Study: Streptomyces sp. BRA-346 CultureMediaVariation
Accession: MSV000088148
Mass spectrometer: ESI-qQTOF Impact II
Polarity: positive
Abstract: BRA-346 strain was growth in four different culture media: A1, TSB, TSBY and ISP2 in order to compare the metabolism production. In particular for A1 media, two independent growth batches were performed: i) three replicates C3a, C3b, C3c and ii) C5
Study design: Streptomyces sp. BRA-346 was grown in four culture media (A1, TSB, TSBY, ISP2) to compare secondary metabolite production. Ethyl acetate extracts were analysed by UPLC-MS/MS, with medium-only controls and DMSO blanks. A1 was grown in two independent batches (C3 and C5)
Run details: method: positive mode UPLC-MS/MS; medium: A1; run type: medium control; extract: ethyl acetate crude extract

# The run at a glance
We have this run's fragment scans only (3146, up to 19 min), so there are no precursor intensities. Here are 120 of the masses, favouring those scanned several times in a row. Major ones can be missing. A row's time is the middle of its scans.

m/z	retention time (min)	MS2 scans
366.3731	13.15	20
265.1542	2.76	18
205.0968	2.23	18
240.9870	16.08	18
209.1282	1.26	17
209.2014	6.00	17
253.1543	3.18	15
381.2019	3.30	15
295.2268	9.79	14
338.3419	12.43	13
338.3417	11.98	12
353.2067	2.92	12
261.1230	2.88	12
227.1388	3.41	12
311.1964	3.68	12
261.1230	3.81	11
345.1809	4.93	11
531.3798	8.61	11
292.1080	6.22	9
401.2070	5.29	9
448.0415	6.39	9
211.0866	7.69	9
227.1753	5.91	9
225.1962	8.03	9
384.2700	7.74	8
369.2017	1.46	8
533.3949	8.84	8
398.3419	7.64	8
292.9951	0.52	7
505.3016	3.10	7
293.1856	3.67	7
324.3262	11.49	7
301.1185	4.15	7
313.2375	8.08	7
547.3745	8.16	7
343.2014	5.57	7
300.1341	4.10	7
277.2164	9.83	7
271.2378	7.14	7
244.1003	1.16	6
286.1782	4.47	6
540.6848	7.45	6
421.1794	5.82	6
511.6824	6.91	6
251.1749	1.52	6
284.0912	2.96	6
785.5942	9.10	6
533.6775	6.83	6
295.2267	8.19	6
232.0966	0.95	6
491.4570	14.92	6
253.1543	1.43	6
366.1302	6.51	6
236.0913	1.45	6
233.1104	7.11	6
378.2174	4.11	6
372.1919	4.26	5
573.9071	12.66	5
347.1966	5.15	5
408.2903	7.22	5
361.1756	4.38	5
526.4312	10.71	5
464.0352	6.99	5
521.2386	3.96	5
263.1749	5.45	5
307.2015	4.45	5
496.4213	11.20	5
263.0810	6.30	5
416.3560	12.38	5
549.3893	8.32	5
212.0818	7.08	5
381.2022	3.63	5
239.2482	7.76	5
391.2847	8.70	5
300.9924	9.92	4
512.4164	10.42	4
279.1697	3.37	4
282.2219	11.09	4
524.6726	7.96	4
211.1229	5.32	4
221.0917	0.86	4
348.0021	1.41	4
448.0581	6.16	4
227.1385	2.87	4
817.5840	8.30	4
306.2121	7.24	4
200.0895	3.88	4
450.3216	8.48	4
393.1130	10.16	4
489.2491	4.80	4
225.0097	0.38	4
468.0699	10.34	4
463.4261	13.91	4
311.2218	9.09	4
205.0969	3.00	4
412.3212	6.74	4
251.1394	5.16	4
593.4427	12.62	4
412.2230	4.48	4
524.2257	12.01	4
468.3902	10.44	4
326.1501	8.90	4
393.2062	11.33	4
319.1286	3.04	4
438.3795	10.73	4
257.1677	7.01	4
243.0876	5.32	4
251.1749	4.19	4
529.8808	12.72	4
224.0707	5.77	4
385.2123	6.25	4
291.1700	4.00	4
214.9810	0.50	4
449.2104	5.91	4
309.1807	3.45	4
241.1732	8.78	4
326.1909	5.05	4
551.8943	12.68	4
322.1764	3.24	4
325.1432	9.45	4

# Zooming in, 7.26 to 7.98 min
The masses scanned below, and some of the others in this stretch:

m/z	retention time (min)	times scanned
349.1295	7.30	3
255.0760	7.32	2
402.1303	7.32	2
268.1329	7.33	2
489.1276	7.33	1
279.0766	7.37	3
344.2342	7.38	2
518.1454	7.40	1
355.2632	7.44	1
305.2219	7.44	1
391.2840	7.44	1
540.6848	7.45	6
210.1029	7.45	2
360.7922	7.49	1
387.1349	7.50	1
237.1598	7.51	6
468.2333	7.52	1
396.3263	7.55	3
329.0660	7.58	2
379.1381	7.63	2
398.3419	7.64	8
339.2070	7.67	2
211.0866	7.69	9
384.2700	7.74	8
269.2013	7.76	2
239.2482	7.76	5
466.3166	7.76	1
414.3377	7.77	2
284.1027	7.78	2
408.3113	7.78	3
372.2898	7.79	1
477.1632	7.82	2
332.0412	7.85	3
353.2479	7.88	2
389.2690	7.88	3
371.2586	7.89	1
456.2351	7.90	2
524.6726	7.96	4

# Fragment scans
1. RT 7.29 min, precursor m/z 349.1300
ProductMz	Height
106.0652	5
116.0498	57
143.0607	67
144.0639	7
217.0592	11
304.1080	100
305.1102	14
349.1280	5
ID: Ion C19H17N4O3+, likely [M+H]+ of C19H16N4O3; structure open.
Fragment ions:
349.1280 = C19H17N4O3+ (precursor)
304.1080 = C18H14N3O2+ loss of CH3NO
143.0607 = C9H7N2+
116.0498 = C8H6N+
106.0652 = C7H8N+

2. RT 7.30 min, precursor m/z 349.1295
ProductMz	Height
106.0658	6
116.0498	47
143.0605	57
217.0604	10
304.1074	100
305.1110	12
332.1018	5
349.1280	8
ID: Ion C19H17N4O3+, likely [M+H]+ of C19H16N4O3; structure open.
Fragment ions:
349.1280 = C19H17N4O3+ (precursor)
304.1074 = C18H14N3O2+ loss of CH3NO
217.0604 = C11H9N2O3+
143.0605 = C9H7N2+
116.0498 = C8H6N+
106.0658 = C7H8N+

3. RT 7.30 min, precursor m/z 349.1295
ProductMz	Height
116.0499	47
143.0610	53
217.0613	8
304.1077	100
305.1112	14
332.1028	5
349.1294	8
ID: Ion C19H17N4O3+, likely [M+H]+ of C19H16N4O3; structure open.
Fragment ions:
349.1294 = C19H17N4O3+ (precursor)
332.1028 = C19H14N3O3+ loss of NH3
304.1077 = C18H14N3O2+ loss of CH3NO
217.0613 = C11H9N2O3+
143.0610 = C9H7N2+
116.0499 = C8H6N+

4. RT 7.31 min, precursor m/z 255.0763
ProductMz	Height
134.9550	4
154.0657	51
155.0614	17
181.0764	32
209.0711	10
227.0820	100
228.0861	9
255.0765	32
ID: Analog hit: 11-Hydroxycanthin-6-one | O=c1cccc2c1c1cc[nH]c3ccc(=O)n2c31 | [M+H]+ | delta +18.0106 | +H2O. 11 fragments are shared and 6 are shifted. Ion formula C14H11N2O3+. Most simply water added: a hydrated form, or a less dehydrated ion of the same compound, position undetermined. The scaffold is a hypothesis.
Fragment ions:
255.0765 = C14H11N2O3+ (precursor)
227.0820 = C13H11N2O2+ loss of CO
209.0711 = C13H9N2O+ loss of CH2O2
181.0764 = C12H9N2+ loss of C2H2O3
155.0614 = C10H7N2+
154.0657 = C11H8N+

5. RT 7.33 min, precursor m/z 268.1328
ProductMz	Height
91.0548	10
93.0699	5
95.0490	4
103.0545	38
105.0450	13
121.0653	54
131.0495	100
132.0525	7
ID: Ion formula C17H18NO2+; adduct and structure open. Class: Cinnamic acids and derivatives.
Fragment ions:
131.0495 = C9H7O+
121.0653 = C8H9O+
103.0545 = C8H7+
95.0490 = C6H7O+
93.0699 = C7H9+
91.0548 = C7H7+

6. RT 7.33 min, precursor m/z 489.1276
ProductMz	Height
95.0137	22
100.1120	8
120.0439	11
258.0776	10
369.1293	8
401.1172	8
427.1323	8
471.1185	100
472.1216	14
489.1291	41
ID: The ion is best explained as C23H18FN8O2S+.
Fragment ions:
489.1291 = C23H18FN8O2S+ (precursor)
471.1185 = C23H16FN8OS+ loss of H2O
427.1323 = C23H16FN6O2+ loss of H2N2S
120.0439 = C7H6NO+
95.0137 = C5H3O2+

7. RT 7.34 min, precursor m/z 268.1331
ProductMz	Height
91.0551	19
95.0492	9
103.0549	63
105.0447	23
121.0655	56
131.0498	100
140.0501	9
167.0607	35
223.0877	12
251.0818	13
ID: Ion formula C17H18NO2+; adduct and structure open. Class: Cinnamic acids and derivatives.
Fragment ions:
140.0501 = C10H6N+
131.0498 = C9H7O+
121.0655 = C8H9O+
103.0549 = C8H7+
95.0492 = C6H7O+
91.0551 = C7H7+

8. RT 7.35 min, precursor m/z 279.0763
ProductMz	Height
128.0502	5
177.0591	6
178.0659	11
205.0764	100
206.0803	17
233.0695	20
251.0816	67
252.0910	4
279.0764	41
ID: Ion C16H11N2O3+, likely [M+H]+ of C16H10N2O3; structure open.
Fragment ions:
279.0764 = C16H11N2O3+ (precursor)
251.0816 = C15H11N2O2+ loss of CO
205.0764 = C14H9N2+ loss of C2H2O3
178.0659 = C13H8N+
128.0502 = C9H6N+
Candidates for C16H10N2O3 [M+H]+, with the chance of each:
1-(furan-3-yl)-9H-pyrido[3,4-b]indole-3-carboxylic acid, O=C(O)c1cc2c([nH]c3ccccc32)c(-c2ccoc2)n1 0.16
Dehydroxymethylflazine, O=C(O)c1cc2c([nH]c3ccccc32)c(-c2ccco2)n1 0.15
none of these 0.69

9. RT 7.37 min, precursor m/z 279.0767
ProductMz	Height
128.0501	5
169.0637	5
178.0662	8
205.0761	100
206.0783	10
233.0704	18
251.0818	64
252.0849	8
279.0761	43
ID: Ion C16H11N2O3+, likely [M+H]+ of C16H10N2O3; structure open.
Fragment ions:
279.0761 = C16H11N2O3+ (precursor)
251.0818 = C15H11N2O2+ loss of CO
233.0704 = C15H9N2O+ loss of CH2O2
205.0761 = C14H9N2+ loss of C2H2O3
178.0662 = C13H8N+
128.0501 = C9H6N+
Candidates for C16H10N2O3 [M+H]+, with the chance of each:
1-(furan-3-yl)-9H-pyrido[3,4-b]indole-3-carboxylic acid, O=C(O)c1cc2c([nH]c3ccccc32)c(-c2ccoc2)n1 0.16
Dehydroxymethylflazine, O=C(O)c1cc2c([nH]c3ccccc32)c(-c2ccco2)n1 0.15
none of these 0.69

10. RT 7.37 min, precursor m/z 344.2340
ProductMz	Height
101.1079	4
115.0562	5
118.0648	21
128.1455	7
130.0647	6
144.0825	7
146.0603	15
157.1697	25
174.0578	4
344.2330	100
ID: Formula candidates: C20H30N3O2+, score 0.36. Low-mass fragments fit 157.1697 C9H21N2+, 130.0647 C9H8N+, 118.0648 C8H8N+, 101.1079 C5H13N2+. Commonly read as 130.0647 (indole methylene), though other structures fit.

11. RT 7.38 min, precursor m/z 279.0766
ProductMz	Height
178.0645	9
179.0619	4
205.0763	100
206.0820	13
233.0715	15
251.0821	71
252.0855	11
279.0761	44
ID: Ion C16H11N2O3+, likely [M+H]+ of C16H10N2O3; structure open.
Fragment ions:
279.0761 = C16H11N2O3+ (precursor)
251.0821 = C15H11N2O2+ loss of CO
233.0715 = C15H9N2O+ loss of CH2O2
205.0763 = C14H9N2+ loss of C2H2O3
179.0619 = C12H7N2+
Candidates for C16H10N2O3 [M+H]+, with the chance of each:
1-(furan-3-yl)-9H-pyrido[3,4-b]indole-3-carboxylic acid, O=C(O)c1cc2c([nH]c3ccccc32)c(-c2ccoc2)n1 0.16
Dehydroxymethylflazine, O=C(O)c1cc2c([nH]c3ccccc32)c(-c2ccco2)n1 0.15
none of these 0.69

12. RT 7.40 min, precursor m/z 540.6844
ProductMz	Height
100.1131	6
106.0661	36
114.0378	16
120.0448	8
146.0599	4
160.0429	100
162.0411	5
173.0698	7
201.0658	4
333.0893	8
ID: Low-mass fragments fit 106.0661 C7H8N+, 100.1131 C6H14N+.

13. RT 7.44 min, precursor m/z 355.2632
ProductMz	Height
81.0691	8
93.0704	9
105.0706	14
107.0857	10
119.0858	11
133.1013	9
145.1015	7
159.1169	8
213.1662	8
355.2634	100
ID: Ion formula C24H35O2+; adduct and structure open.
Fragment ions:
355.2634 = C24H35O2+ (precursor)
159.1169 = C12H15+
145.1015 = C11H13+
133.1013 = C10H13+
119.0858 = C9H11+
107.0857 = C8H11+
105.0706 = C8H9+
93.0704 = C7H9+
Candidates for C24H38O4 [M+H-2H2O]+, with the chance of each:
3alpha,12beta-Dihydroxy-5beta-chol-9(11)-en-24-oic Acid, CC(CCC(=O)O)C1CCC2C3CCC4CC(O)CCC4(C)C3=CC(O)C12C 0.10
CC(CCC(=O)O)C1CCC2C3C(O)CC4CCC=CC4(C)C3CC(O)C12C 0.05
none of these 0.85

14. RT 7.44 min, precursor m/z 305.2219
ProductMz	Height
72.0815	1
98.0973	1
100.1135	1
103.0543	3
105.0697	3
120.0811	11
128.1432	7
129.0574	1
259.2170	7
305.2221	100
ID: Ion C18H29N2O2+, likely [M+H]+ of C18H28N2O2; structure open. Class: Carboxylic acids and derivatives.
Fragment ions:
305.2221 = C18H29N2O2+ (precursor)
259.2170 = C17H27N2+ loss of CH2O2
128.1432 = C8H18N+
120.0811 = C8H10N+
105.0697 = C8H9+
103.0543 = C8H7+
98.0973 = C6H12N+
72.0815 = C4H10N+

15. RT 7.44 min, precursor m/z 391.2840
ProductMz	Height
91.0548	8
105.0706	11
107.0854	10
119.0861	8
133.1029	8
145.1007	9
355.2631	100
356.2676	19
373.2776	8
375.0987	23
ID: Ion formula C24H39O4+; adduct and structure open.
Fragment ions:
355.2631 = C24H35O2+ loss of 2 H2O
145.1007 = C11H13+
119.0861 = C9H11+
107.0854 = C8H11+
105.0706 = C8H9+
91.0548 = C7H7+

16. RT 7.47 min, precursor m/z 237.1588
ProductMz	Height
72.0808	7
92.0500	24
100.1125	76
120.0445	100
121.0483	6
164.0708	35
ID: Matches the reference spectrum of Procaine. Formula C13H20N2O2, ion [M+H]+, structure CCN(CC)CCOC(=O)c1ccc(N)cc1. Compound class: Benzenoids / Benzene and substituted derivatives.
Fragment ions:
164.0708 = C9H10NO2+ from *CCOC(=O)c1ccc(N)cc1
120.0445 = C7H6NO+ from *C(=O)c1ccc(N)cc1
100.1125 = C6H14N+
92.0500 = C6H6N+
72.0808 = C4H10N+ from *N(CC)CC

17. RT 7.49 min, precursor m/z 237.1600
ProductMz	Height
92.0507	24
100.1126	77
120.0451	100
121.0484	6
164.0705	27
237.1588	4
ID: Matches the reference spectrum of Procaine. Formula C13H20N2O2, ion [M+H]+, structure CCN(CC)CCOC(=O)c1ccc(N)cc1. Compound class: Benzene and substituted derivatives.
Fragment ions:
237.1588 = C13H21N2O2+ (precursor)
164.0705 = C9H10NO2+ from *CCOC(=O)c1ccc(N)cc1
120.0451 = C7H6NO+ from *C(=O)c1ccc(N)cc1
100.1126 = C6H14N+
92.0507 = C6H6N+

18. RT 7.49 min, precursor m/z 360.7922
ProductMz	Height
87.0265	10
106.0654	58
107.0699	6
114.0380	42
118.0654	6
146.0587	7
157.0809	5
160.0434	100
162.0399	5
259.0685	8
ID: Low-mass fragments fit 118.0654 C8H8N+, 106.0654 C7H8N+.

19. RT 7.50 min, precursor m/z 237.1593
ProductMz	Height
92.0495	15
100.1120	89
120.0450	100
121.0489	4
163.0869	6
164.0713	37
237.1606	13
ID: Procaine, C13H20N2O2, [M+H]+, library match (level 2). SMILES CCN(CC)CCOC(=O)c1ccc(N)cc1. (Benzenoids > Benzene and substituted derivatives).
Fragment ions:
237.1606 = C13H21N2O2+ (precursor)
164.0713 = C9H10NO2+ from *CCOC(=O)c1ccc(N)cc1
120.0450 = C7H6NO+ from *C(=O)c1ccc(N)cc1
100.1120 = C6H14N+
92.0495 = C6H6N+

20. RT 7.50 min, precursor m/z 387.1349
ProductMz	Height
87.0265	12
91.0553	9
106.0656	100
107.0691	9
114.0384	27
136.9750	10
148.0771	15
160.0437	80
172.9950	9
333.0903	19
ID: Low-mass fragments fit 106.0656 C7H8N+, 91.0553 C7H7+.

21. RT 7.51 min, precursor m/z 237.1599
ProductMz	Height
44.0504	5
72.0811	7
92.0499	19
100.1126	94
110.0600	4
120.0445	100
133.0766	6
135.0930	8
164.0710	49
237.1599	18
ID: Neutral formula C13H20N2O2 ([M+H]+); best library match Procaine, SMILES CCN(CC)CCOC(=O)c1ccc(N)cc1.
Fragment ions:
237.1599 = C13H21N2O2+ (precursor)
164.0710 = C9H10NO2+ from *CCOC(=O)c1ccc(N)cc1
120.0445 = C7H6NO+ from *C(=O)c1ccc(N)cc1
110.0600 = C6H8NO+
100.1126 = C6H14N+
92.0499 = C6H6N+
72.0811 = C4H10N+ from *N(CC)CC

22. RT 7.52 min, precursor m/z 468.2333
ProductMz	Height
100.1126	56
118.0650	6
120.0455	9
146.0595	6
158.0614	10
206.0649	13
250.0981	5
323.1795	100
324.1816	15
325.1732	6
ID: Low-mass fragments fit 118.0650 C8H8N+, 100.1126 C6H14N+.

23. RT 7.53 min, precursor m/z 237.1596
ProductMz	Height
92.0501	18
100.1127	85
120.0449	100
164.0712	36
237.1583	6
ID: Procaine, C13H20N2O2, [M+H]+, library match (level 2). SMILES CCN(CC)CCOC(=O)c1ccc(N)cc1. Class: Benzene and substituted derivatives.
Fragment ions:
237.1583 = C13H21N2O2+ (precursor)
164.0712 = C9H10NO2+ from *CCOC(=O)c1ccc(N)cc1
120.0449 = C7H6NO+ from *C(=O)c1ccc(N)cc1
100.1127 = C6H14N+
92.0501 = C6H6N+

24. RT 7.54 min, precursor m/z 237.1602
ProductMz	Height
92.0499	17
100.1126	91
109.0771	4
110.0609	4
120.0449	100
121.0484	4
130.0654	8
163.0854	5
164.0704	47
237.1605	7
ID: Level 2: Procaine | C13H20N2O2 | [M+H]+ | CCN(CC)CCOC(=O)c1ccc(N)cc1.
Fragment ions:
237.1605 = C13H21N2O2+ (precursor)
164.0704 = C9H10NO2+ from *CCOC(=O)c1ccc(N)cc1
120.0449 = C7H6NO+ from *C(=O)c1ccc(N)cc1
100.1126 = C6H14N+
92.0499 = C6H6N+

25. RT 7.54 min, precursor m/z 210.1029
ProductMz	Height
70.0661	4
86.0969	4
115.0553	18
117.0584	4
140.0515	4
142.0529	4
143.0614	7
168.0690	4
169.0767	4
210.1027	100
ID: Ion C13H12N3+, likely [M+H]+ of C13H11N3; structure open.
Fragment ions:
210.1027 = C13H12N3+ (precursor)
169.0767 = C11H9N2+ loss of C2H3N
168.0690 = C11H8N2+•
143.0614 = C9H7N2+ loss of C4H5N
142.0529 = C9H6N2+•
115.0553 = C9H7+ loss of C4H5N3

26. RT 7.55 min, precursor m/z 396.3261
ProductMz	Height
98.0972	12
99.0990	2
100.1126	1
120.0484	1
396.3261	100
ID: Ion C27H42NO+, likely [M+H]+ of C27H41NO; structure open. This scan alone may not settle the call.
Fragment ions:
396.3261 = C27H42NO+ (precursor)
100.1126 = C6H14N+
98.0972 = C6H12N+
Candidates for C27H41NO [M+H]+, with the chance of each:
CC1CCC2C(C)C3C(CC4C5CCC6CC=CC(=O)C6(C)C5CCC43C)N2C1 0.09
CC1CCC2C(C)C3=C(CC4C5CCC6CC(=O)CCC6(C)C5CCC34C)N2C1 0.08
CC1CCC(C(C)C2(C)CCC3C2=CCC2C3CC=C3C=C(O)CCC32C)NC1 0.06
none of these 0.77

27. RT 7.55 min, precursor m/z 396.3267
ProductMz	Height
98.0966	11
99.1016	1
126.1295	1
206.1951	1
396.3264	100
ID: Ion C27H42NO+, likely [M+H]+ of C27H41NO; structure open. This scan alone may not settle the call.
Fragment ions:
396.3264 = C27H42NO+ (precursor)
98.0966 = C6H12N+
Candidates for C27H41NO [M+H]+, with the chance of each:
CC1CCC2C(C)C3C(CC4C5CCC6CC=CC(=O)C6(C)C5CCC43C)N2C1 0.09
CC1CCC2C(C)C3=C(CC4C5CCC6CC(=O)CCC6(C)C5CCC34C)N2C1 0.08
CC1CCC(C(C)C2(C)CCC3C2=CCC2C3CC=C3C=C(O)CCC32C)NC1 0.06
none of these 0.77

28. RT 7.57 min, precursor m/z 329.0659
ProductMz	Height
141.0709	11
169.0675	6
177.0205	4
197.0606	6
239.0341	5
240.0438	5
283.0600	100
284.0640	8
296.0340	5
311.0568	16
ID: Ion C17H13O7+, likely [M+H]+ of C17H12O7; structure open.
Fragment ions:
311.0568 = C17H11O6+ loss of H2O
283.0600 = C16H11O5+ loss of CH2O2
197.0606 = C13H9O2+
141.0709 = C11H9+

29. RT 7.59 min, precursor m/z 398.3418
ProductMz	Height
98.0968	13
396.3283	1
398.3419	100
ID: Tentatively Solanidine, CC1CCC2C(C)C3C(CC4C5CC=C6CC(O)CCC6(C)C5CCC43C)N2C1 (C27H43NO, [M+H]+). Class: Steroids and steroid derivatives.
Fragment ions:
398.3419 = C27H44NO+ (precursor)
98.0968 = C6H12N+
Candidates for C27H43NO [M+H]+, with the chance of each:
Solanidine, CC1CCC2C(C)C3C(CC4C5CC=C6CC(O)CCC6(C)C5CCC43C)N2C1 0.60
CC1CCC2C(C)C3CCC4C(CC5C4CC=C4CC(O)CCC45C)C3CN2C1 0.05
Veralinine, CC1CCC(C(C)C2(C)CCC3C2=CCC2C3CC=C3CC(O)CCC32C)NC1 0.05
CC1CC2C3CCC(=O)C3(C)CCC2C2(C)CCC(C=CC3CCNCC3)CC12 0.04
none of these 0.26

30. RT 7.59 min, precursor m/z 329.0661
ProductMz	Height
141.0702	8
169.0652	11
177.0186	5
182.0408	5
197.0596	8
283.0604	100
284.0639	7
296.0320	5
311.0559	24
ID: Ion C17H13O7+, likely [M+H]+ of C17H12O7; structure open.
Fragment ions:
311.0559 = C17H11O6+ loss of H2O
283.0604 = C16H11O5+ loss of CH2O2
197.0596 = C13H9O2+
177.0186 = C9H5O4+
169.0652 = C12H9O+
141.0702 = C11H9+

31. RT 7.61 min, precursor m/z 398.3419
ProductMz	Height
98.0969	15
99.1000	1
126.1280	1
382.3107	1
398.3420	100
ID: Putatively Solanidine (C27H43NO, [M+H]+): CC1CCC2C(C)C3C(CC4C5CC=C6CC(O)CCC6(C)C5CCC43C)N2C1.
Fragment ions:
398.3420 = C27H44NO+ (precursor)
382.3107 = C26H40NO+ loss of CH4
126.1280 = C8H16N+
98.0969 = C6H12N+

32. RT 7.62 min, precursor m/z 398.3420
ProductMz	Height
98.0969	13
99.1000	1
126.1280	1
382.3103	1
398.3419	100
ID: Tentatively Solanidine, CC1CCC2C(C)C3C(CC4C5CC=C6CC(O)CCC6(C)C5CCC43C)N2C1 (C27H43NO, [M+H]+). Class: Steroids and steroid derivatives.
Fragment ions:
398.3419 = C27H44NO+ (precursor)
382.3103 = C26H40NO+ loss of CH4
126.1280 = C8H16N+
98.0969 = C6H12N+
Candidates for C27H43NO [M+H]+, with the chance of each:
Solanidine, CC1CCC2C(C)C3C(CC4C5CC=C6CC(O)CCC6(C)C5CCC43C)N2C1 0.67
CC1CCC2C(C)C3C(CC4C5CCC6=CC(O)CCC6(C)C5CCC43C)N2C1 0.11
Veralinine, CC1CCC(C(C)C2(C)CCC3C2=CCC2C3CC=C3CC(O)CCC32C)NC1 0.04
none of these 0.18

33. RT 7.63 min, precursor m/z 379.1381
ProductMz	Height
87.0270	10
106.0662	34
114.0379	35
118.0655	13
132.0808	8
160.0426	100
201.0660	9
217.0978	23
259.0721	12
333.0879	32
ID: Low-mass fragments fit 132.0808 C9H10N+, 118.0655 C8H8N+, 106.0662 C7H8N+.

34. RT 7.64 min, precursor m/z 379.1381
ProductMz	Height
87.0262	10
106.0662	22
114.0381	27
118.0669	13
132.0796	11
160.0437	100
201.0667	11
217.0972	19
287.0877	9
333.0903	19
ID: Low-mass fragments fit 106.0662 C7H8N+.

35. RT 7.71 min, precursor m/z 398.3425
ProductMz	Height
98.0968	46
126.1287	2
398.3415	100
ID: Tentatively Solanidine, CC1CCC2C(C)C3C(CC4C5CC=C6CC(O)CCC6(C)C5CCC43C)N2C1 (C27H43NO, [M+H]+).
Fragment ions:
398.3415 = C27H44NO+ (precursor)
126.1287 = C8H16N+
98.0968 = C6H12N+
Candidates for C27H43NO [M+H]+, with the chance of each:
Solanidine, CC1CCC2C(C)C3C(CC4C5CC=C6CC(O)CCC6(C)C5CCC43C)N2C1 0.52
CC1=C2CC3C(CC=C4CC(O)CCC43C)C2CCC1C(C)C1CCC(C)CN1 0.04
CC1CCC2C(C)C3CCC4C5CC=C6CC(O)CCC6(C)C5CCC34CN2C1 0.03
none of these 0.41

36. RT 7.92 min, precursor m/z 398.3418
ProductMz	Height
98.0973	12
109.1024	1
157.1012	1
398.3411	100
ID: Tentatively Solanidine, CC1CCC2C(C)C3C(CC4C5CC=C6CC(O)CCC6(C)C5CCC43C)N2C1 (C27H43NO, [M+H]+). Class: Steroids and steroid derivatives.
Fragment ions:
398.3411 = C27H44NO+ (precursor)
157.1012 = C12H13+
109.1024 = C8H13+
98.0973 = C6H12N+
Candidates for C27H43NO [M+H]+, with the chance of each:
Solanidine, CC1CCC2C(C)C3C(CC4C5CC=C6CC(O)CCC6(C)C5CCC43C)N2C1 0.68
CC1CCC2C(C)C3C(CC4C5CCC6=CC(O)CCC6(C)C5CCC43C)N2C1 0.04
none of these 0.28

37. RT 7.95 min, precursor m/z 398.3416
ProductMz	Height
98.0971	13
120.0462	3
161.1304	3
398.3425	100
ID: Best ion formula, uncertain: C27H44NO+. Class: Steroids and steroid derivatives.
Fragment ions:
398.3425 = C27H44NO+ (precursor)
98.0971 = C6H12N+
Candidates for C27H43NO [M+H]+, with the chance of each:
Veralinine, CC1CCC(C(C)C2(C)CCC3C2=CCC2C3CC=C3CC(O)CCC32C)NC1 0.17
none of these 0.83

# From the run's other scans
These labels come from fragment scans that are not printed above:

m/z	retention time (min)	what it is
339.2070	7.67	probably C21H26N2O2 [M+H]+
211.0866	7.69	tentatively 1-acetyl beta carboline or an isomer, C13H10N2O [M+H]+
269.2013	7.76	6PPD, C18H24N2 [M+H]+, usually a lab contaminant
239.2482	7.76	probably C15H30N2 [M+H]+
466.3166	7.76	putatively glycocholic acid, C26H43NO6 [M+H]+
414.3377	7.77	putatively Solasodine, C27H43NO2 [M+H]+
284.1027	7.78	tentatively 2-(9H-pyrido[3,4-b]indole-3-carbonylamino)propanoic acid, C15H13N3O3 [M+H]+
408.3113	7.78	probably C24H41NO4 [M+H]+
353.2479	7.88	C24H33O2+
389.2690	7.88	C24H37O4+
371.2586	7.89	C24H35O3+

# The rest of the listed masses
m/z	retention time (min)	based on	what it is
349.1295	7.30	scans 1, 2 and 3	probably C19H16N4O3 [M+H]+
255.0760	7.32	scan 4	C14H11N2O3+
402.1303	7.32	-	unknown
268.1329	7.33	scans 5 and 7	C17H18NO2+
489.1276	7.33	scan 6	C23H18FN8O2S+
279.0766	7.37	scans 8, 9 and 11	probably C16H10N2O3 [M+H]+
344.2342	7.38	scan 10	unknown
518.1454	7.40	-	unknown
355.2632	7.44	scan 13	C24H35O2+
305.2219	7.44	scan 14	probably C18H28N2O2 [M+H]+
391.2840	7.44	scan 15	C24H39O4+
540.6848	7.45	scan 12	unknown
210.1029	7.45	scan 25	probably C13H11N3 [M+H]+
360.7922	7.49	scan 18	unknown
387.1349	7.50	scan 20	unknown
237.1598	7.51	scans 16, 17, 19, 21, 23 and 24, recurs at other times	putatively Procaine, C13H20N2O2 [M+H]+ (perhaps background, or a peak's tail)
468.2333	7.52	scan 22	unknown
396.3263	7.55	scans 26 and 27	probably C27H41NO [M+H]+
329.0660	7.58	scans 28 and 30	probably C17H12O7 [M+H]+
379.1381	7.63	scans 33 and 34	unknown
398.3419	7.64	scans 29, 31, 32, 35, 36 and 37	putatively Solanidine, C27H43NO [M+H]+
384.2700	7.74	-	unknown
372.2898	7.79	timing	probably [M+H-2H2O]+ of the molecule that gives 408.3113 (C24H41NO4)
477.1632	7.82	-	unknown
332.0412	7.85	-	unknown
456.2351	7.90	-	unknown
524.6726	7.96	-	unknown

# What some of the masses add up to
- At 7.78 min, 2 masses probably come from one molecule, C24H41NO4: 408.3113 [M+H]+ and 372.2898 [M+H-2H2O]+.